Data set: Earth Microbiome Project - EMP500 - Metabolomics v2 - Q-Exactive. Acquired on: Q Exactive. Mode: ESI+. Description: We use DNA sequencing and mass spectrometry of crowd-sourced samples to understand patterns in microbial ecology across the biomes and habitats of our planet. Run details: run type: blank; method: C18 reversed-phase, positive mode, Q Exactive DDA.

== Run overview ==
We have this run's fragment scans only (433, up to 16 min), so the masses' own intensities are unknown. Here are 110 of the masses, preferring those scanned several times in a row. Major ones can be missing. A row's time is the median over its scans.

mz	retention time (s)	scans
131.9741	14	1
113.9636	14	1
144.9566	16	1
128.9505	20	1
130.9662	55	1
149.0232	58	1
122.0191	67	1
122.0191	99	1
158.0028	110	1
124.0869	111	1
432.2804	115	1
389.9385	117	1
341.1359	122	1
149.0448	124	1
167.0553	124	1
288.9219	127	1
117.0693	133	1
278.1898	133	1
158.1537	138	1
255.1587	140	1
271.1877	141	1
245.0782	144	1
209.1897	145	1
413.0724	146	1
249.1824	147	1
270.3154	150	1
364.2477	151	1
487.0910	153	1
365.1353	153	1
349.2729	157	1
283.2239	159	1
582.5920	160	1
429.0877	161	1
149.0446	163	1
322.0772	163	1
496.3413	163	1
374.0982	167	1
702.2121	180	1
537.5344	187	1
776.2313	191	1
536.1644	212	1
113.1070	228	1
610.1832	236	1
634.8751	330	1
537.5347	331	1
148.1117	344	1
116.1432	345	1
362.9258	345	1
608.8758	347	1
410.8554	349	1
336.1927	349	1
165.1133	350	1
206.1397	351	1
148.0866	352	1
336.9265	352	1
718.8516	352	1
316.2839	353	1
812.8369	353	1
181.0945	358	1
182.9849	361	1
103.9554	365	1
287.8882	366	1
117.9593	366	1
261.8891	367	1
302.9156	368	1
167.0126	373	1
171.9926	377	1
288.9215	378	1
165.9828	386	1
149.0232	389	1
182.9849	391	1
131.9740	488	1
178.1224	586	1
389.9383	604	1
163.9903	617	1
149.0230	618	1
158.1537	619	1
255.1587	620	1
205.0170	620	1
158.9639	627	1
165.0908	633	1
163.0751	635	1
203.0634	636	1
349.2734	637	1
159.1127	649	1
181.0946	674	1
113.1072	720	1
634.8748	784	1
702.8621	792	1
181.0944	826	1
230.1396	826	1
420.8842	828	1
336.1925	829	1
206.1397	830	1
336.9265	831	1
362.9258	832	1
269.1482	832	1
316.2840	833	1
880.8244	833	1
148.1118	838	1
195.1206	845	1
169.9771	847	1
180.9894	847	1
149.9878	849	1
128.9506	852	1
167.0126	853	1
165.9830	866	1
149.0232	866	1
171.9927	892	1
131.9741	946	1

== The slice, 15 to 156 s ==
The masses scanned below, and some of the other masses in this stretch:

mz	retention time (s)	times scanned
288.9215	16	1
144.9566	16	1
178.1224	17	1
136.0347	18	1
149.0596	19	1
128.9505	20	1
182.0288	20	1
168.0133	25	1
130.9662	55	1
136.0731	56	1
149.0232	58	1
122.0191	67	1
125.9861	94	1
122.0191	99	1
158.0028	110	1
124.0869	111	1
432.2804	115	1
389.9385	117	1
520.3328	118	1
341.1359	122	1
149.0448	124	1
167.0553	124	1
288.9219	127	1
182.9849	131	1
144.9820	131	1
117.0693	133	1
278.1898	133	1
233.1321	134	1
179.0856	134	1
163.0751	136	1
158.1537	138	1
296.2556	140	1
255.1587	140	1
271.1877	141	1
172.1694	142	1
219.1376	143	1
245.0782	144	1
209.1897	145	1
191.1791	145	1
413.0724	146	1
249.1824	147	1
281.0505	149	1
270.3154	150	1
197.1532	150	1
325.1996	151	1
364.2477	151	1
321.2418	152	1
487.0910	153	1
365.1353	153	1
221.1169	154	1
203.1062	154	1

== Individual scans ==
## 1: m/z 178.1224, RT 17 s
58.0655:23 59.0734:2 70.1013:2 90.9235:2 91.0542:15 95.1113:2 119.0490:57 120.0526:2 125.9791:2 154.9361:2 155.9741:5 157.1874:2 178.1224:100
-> Ion formula C11H16NO+; adduct and structure open. Class: Benzene and substituted derivatives.
Assigned peaks: 58.0655 C3H8N+; 91.0542 C7H7+ (C4H9NO lost); 119.0490 C8H7O+ (C3H9N lost); 178.1224 C11H16NO+ (precursor)
Chance of each structure for C11H16NO [M]+: (3-formylphenyl)methyl-trimethylazanium, C[N+](C)(C)Cc1cccc(C=O)c1 18%; (2-formylphenyl)methyl-trimethylazanium, C[N+](C)(C)Cc1ccccc1C=O 18%; trimethyl(phenacyl)azanium, C[N+](C)(C)CC(=O)c1ccccc1 16%; (4-formylphenyl)methyl-trimethylazanium, C[N+](C)(C)Cc1ccc(C=O)cc1 4%; other 44%

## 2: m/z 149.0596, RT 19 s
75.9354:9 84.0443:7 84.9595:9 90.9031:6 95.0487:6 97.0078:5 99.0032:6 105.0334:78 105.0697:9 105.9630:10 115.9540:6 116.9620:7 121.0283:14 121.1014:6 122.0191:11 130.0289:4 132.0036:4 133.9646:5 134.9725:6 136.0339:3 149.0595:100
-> C9H9O2+; most likely C9H8O2 as [M+H]+. No structure assigned.
Assigned peaks: 95.0487 C6H7O+ (C3H2O lost); 105.0334 C7H5O+ (C2H4O lost); 105.0697 C8H9+ (CO2 lost); 121.0283 C7H5O2+ (C2H4 lost); 149.0595 C9H9O2+ (precursor)
Chance of each structure for C9H8O2 [M+H]+: Vinyl benzoate, C=COC(=O)c1ccccc1 36%; 5,6-didehydro-3,4a-dihydro-2H-cyclohepta[b][1,4]dioxine, C1#CC2OCCOC2=CC=C1 19%; other 45%

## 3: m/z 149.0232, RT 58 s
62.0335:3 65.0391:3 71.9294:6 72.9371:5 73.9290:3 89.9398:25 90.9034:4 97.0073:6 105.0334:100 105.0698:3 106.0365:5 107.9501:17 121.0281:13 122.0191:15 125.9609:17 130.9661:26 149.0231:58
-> Ion formula C8H5O3+; adduct and structure open.
Assigned peaks: 105.0334 C7H5O+ (CO2 lost); 121.0281 C7H5O2+ (CO lost); 149.0231 C8H5O3+ (precursor)

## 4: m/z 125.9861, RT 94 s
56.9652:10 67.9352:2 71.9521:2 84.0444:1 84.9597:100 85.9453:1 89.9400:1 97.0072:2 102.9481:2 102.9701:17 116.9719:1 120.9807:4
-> Reads as calcium adduct ion (CaC3H4NO2+).

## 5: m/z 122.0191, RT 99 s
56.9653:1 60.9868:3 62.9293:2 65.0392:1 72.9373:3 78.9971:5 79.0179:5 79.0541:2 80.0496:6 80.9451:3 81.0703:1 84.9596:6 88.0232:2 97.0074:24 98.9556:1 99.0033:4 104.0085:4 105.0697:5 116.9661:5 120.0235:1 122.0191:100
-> Precursor loses H2O to 104.0085.

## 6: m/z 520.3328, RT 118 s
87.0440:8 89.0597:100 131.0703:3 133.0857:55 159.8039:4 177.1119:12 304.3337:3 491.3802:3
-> undecaethylene glycol, C22H46O12, [M+NH4]+, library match (level 2). SMILES C(COCCOCCOCCOCCO)OCCOCCOCCOCCOCCOCCO Isomers are not excluded. Class: Organic oxygen compounds > Organooxygen compounds.
Assigned peaks: 87.0440 C4H7O2+; 89.0597 C4H9O2+ from *CCOCCO; 131.0703 C6H11O3+; 133.0857 C6H13O3+ from *CCOCCOCCO; 177.1119 C8H17O4+ from *CCOCCOCCOCCO

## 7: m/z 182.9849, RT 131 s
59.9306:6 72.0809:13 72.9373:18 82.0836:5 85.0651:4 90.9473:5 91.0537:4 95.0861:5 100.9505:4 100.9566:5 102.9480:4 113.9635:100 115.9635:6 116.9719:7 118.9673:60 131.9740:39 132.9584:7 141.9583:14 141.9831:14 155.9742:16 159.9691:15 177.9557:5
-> Likely inorganic or metal-containing ion.

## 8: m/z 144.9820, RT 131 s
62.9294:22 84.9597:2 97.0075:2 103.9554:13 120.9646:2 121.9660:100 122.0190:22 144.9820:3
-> Likely inorganic or metal-containing ion.

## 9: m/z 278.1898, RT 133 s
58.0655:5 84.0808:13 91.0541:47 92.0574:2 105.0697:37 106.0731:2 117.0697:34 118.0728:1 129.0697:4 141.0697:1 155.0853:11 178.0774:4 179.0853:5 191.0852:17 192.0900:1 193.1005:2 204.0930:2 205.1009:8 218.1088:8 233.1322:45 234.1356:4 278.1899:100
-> [M+H]+ of Amitriptyline (C20H23N); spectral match. c12ccccc1C(=CCCN(C)C)c1ccccc1CC2 Isomers are not excluded. Class: Dibenzocycloheptenes.
Assigned peaks: 58.0655 C3H8N+ dimethyliminium; 84.0808 C5H10N+; 91.0541 C7H7+ benzyl/tropylium; 105.0697 C8H9+; 117.0697 C9H9+; 129.0697 C10H9+; 141.0697 C11H9+; 155.0853 C12H11+; 179.0853 C14H11+ (C6H13N lost); 191.0852 C15H11+ (C5H13N lost); 193.1005 C15H13+ (C5H11N lost); 205.1009 C16H13+ from *C=C1c2ccccc2CCc2ccccc21; 218.1088 C17H14+•; 233.1322 C18H17+ (C2H7N lost); 278.1899 C20H24N+ (precursor)

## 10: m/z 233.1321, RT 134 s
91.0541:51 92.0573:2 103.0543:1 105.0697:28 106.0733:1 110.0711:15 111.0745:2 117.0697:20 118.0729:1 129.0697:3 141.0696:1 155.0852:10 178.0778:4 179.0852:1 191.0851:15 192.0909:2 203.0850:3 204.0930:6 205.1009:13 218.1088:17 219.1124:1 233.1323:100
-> Ion formula C18H17+; adduct and structure open.
Assigned peaks: 91.0541 C7H7+; 105.0697 C8H9+; 117.0697 C9H9+; 129.0697 C10H9+; 155.0852 C12H11+ (C6H6 lost); 191.0851 C15H11+ (C3H6 lost); 203.0850 C16H11+ (C2H6 lost); 204.0930 C16H12+•; 205.1009 C16H13+ (C2H4 lost); 218.1088 C17H14+•; 233.1323 C18H17+ (precursor)

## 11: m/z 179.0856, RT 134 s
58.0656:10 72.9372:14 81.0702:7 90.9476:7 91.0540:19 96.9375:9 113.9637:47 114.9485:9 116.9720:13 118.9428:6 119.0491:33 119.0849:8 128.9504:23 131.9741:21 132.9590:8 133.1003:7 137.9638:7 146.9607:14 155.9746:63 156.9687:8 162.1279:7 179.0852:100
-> Not annotated.

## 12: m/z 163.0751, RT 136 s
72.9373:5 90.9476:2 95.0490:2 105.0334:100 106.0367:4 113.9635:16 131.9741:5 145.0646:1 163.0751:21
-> Ion formula C10H11O2+; adduct and structure open.
Assigned peaks: 105.0334 C7H5O+ (C3H6O lost); 163.0751 C10H11O2+ (precursor)

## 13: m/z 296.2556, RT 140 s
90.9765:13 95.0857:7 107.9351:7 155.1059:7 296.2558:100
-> Ion formula C16H35NNaO2+; adduct and structure open. Another ion of the same compound would help confirm this.

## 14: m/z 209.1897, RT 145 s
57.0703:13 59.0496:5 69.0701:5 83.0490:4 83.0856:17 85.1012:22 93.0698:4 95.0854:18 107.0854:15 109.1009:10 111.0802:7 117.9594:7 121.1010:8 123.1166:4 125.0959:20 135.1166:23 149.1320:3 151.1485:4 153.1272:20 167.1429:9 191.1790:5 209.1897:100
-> Ion formula C14H25O+; adduct and structure open.
Assigned peaks: 57.0703 C4H9+; 59.0496 C3H7O+; 69.0701 C5H9+; 83.0490 C5H7O+; 83.0856 C6H11+; 85.1012 C6H13+; 93.0698 C7H9+; 95.0854 C7H11+; 107.0854 C8H11+; 109.1009 C8H13+; 111.0802 C7H11O+ (C7H14 lost); 121.1010 C9H13+ (C5H12O lost); 123.1166 C9H15+ (C5H10O lost); 125.0959 C8H13O+ (C6H12 lost); 135.1166 C10H15+ (C4H10O lost); 149.1320 C11H17+ (C3H8O lost); 151.1485 C11H19+ (C3H6O lost); 153.1272 C10H17O+ (C4H8 lost); 167.1429 C11H19O+ (C3H6 lost); 191.1790 C14H23+ (H2O lost); 209.1897 C14H25O+ (precursor)

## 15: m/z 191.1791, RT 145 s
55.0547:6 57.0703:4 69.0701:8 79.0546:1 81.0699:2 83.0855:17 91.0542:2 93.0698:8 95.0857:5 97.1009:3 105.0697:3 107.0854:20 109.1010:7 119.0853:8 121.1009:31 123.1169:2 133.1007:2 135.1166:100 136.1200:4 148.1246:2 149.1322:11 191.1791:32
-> Ion formula C14H23+; adduct and structure open.
Assigned peaks: 55.0547 C4H7+; 57.0703 C4H9+; 69.0701 C5H9+; 83.0855 C6H11+; 93.0698 C7H9+ (C7H14 lost); 95.0857 C7H11+ (C7H12 lost); 107.0854 C8H11+ (C6H12 lost); 109.1010 C8H13+ (C6H10 lost); 119.0853 C9H11+ (C5H12 lost); 121.1009 C9H13+ (C5H10 lost); 135.1166 C10H15+ (C4H8 lost); 149.1322 C11H17+ (C3H6 lost); 191.1791 C14H23+ (precursor)

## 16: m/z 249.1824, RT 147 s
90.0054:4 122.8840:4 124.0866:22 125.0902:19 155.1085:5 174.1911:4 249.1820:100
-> Ion formula C14H26NaO2+; adduct and structure open. Another ion of the same compound would help confirm this.

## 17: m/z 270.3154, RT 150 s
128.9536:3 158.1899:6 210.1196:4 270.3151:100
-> Ion formula C18H40N+; adduct and structure open.

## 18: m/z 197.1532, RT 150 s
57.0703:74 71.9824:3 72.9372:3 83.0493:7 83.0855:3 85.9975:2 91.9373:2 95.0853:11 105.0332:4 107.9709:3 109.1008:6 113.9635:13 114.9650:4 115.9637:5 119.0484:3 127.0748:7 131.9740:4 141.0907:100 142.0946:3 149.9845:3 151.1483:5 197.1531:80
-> C12H21O2+; most likely C12H20O2 as [M+H]+. No structure assigned.
Assigned peaks: 57.0703 C4H9+; 83.0493 C5H7O+; 95.0853 C7H11+; 109.1008 C8H13+ (C4H8O2 lost); 127.0748 C7H11O2+ (C5H10 lost); 141.0907 C8H13O2+ (C4H8 lost); 151.1483 C11H19+ (CH2O2 lost); 197.1531 C12H21O2+ (precursor)
Chance of each structure for C12H20O2 [M+H]+: 2-tert-butyl-5,5-dimethylcyclohexane-1,3-dione, CC1(C)CC(=O)C(C(C)(C)C)C(=O)C1 27%; 5,5-dimethyl-3-(2-methylpropoxy)cyclohex-2-en-1-one, CC(C)COC1=CC(=O)CC(C)(C)C1 6%; other 67%

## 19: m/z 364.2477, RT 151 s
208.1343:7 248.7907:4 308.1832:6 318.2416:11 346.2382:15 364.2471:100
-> Ion formula C21H34NO4+; adduct and structure open.
Assigned peaks: 318.2416 C20H32NO2+ (CH2O2 lost); 346.2382 C21H32NO3+ (H2O lost); 364.2471 C21H34NO4+ (precursor)
Chance of each structure for C21H33NO4 [M+H]+: Cardiopetalidine, CCN1CC2(C)CCC(O)C34C5CC6CCC(O)(C5C6O)C(O)(CC23)C14 14%; 4-(13-carboxytridecylamino)benzoic acid, O=C(O)CCCCCCCCCCCCCNc1ccc(C(=O)O)cc1 4%; CCN1CC2(C)CCC(O)C34C5CC6C(O)CC(O)(C(CC23)C14)C5C6O 3%; other 79%

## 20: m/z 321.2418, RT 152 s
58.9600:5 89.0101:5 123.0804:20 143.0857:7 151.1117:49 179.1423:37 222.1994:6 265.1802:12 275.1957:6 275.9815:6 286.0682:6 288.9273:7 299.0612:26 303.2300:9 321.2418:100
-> Tentative composition C20H33O3+. A better scan would help confirm this.
Assigned peaks: 123.0804 C8H11O+; 143.0857 C11H11+; 151.1117 C10H15O+; 179.1423 C12H19O+; 265.1802 C16H25O3+ (C4H8 lost); 321.2418 C20H33O3+ (precursor)

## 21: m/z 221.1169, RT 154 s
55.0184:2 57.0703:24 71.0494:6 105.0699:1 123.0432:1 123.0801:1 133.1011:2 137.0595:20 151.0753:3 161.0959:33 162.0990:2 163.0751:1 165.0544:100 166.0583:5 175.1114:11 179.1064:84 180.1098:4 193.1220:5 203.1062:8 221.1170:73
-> Ion formula C13H17O3+; adduct and structure open.
Assigned peaks: 57.0703 C4H9+; 71.0494 C4H7O+; 137.0595 C8H9O2+ (C5H8O lost); 161.0959 C11H13O+ (C2H4O2 lost); 165.0544 C9H9O3+ (C4H8 lost); 175.1114 C12H15O+ (CH2O2 lost); 179.1064 C11H15O2+ (C2H2O lost); 193.1220 C12H17O2+ (CO lost); 203.1062 C13H15O2+ (H2O lost); 221.1170 C13H17O3+ (precursor)

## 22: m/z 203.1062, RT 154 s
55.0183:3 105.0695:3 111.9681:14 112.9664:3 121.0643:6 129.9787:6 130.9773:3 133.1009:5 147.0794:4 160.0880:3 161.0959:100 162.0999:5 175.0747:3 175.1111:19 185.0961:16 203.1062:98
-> Ion formula C13H15O2+; adduct and structure open.
Assigned peaks: 121.0643 C8H9O+ (C5H6O lost); 133.1009 C10H13+ (C3H2O2 lost); 161.0959 C11H13O+ (C2H2O lost); 175.1111 C12H15O+ (CO lost); 185.0961 C13H13O+ (H2O lost); 203.1062 C13H15O2+ (precursor)

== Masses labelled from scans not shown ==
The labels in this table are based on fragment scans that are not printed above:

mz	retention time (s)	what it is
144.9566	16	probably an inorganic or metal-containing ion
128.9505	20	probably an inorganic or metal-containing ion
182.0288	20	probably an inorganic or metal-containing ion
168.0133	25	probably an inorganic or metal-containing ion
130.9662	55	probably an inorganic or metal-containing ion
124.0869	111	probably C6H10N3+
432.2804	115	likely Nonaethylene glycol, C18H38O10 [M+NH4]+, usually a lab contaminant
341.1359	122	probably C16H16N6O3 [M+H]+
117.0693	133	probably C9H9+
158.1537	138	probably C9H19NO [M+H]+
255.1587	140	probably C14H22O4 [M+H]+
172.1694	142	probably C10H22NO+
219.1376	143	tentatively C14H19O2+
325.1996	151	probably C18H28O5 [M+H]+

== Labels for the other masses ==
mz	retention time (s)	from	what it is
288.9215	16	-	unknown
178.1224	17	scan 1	C11H16NO+
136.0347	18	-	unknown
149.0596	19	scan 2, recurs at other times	probably C9H8O2 [M+H]+ (perhaps background, or a peak's tail)
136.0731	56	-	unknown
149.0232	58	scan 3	C8H5O3+
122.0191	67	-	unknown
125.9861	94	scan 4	probably a calcium adduct ion
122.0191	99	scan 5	unknown
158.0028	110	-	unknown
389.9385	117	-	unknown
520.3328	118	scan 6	putatively undecaethylene glycol, C22H46O12 [M+NH4]+, usually a lab contaminant
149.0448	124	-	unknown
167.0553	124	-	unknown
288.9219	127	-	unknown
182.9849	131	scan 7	probably an inorganic or metal-containing ion
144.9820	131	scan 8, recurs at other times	probably an inorganic or metal-containing ion (perhaps background, or a peak's tail)
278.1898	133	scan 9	putatively Amitriptyline, C20H23N [M+H]+
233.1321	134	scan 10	C18H17+
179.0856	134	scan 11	unknown
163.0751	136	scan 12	C10H11O2+
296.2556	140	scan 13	probably C16H35NNaO2+
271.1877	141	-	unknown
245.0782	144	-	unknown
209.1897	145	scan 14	C14H25O+
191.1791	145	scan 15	C14H23+
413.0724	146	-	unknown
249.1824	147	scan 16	probably C14H26NaO2+
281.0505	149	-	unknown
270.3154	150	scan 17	probably C18H40N+
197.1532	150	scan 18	probably C12H20O2 [M+H]+
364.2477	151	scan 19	C21H34NO4+
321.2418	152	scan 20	tentatively C20H33O3+
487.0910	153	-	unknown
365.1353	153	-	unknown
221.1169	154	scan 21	C13H17O3+
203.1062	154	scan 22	C13H15O2+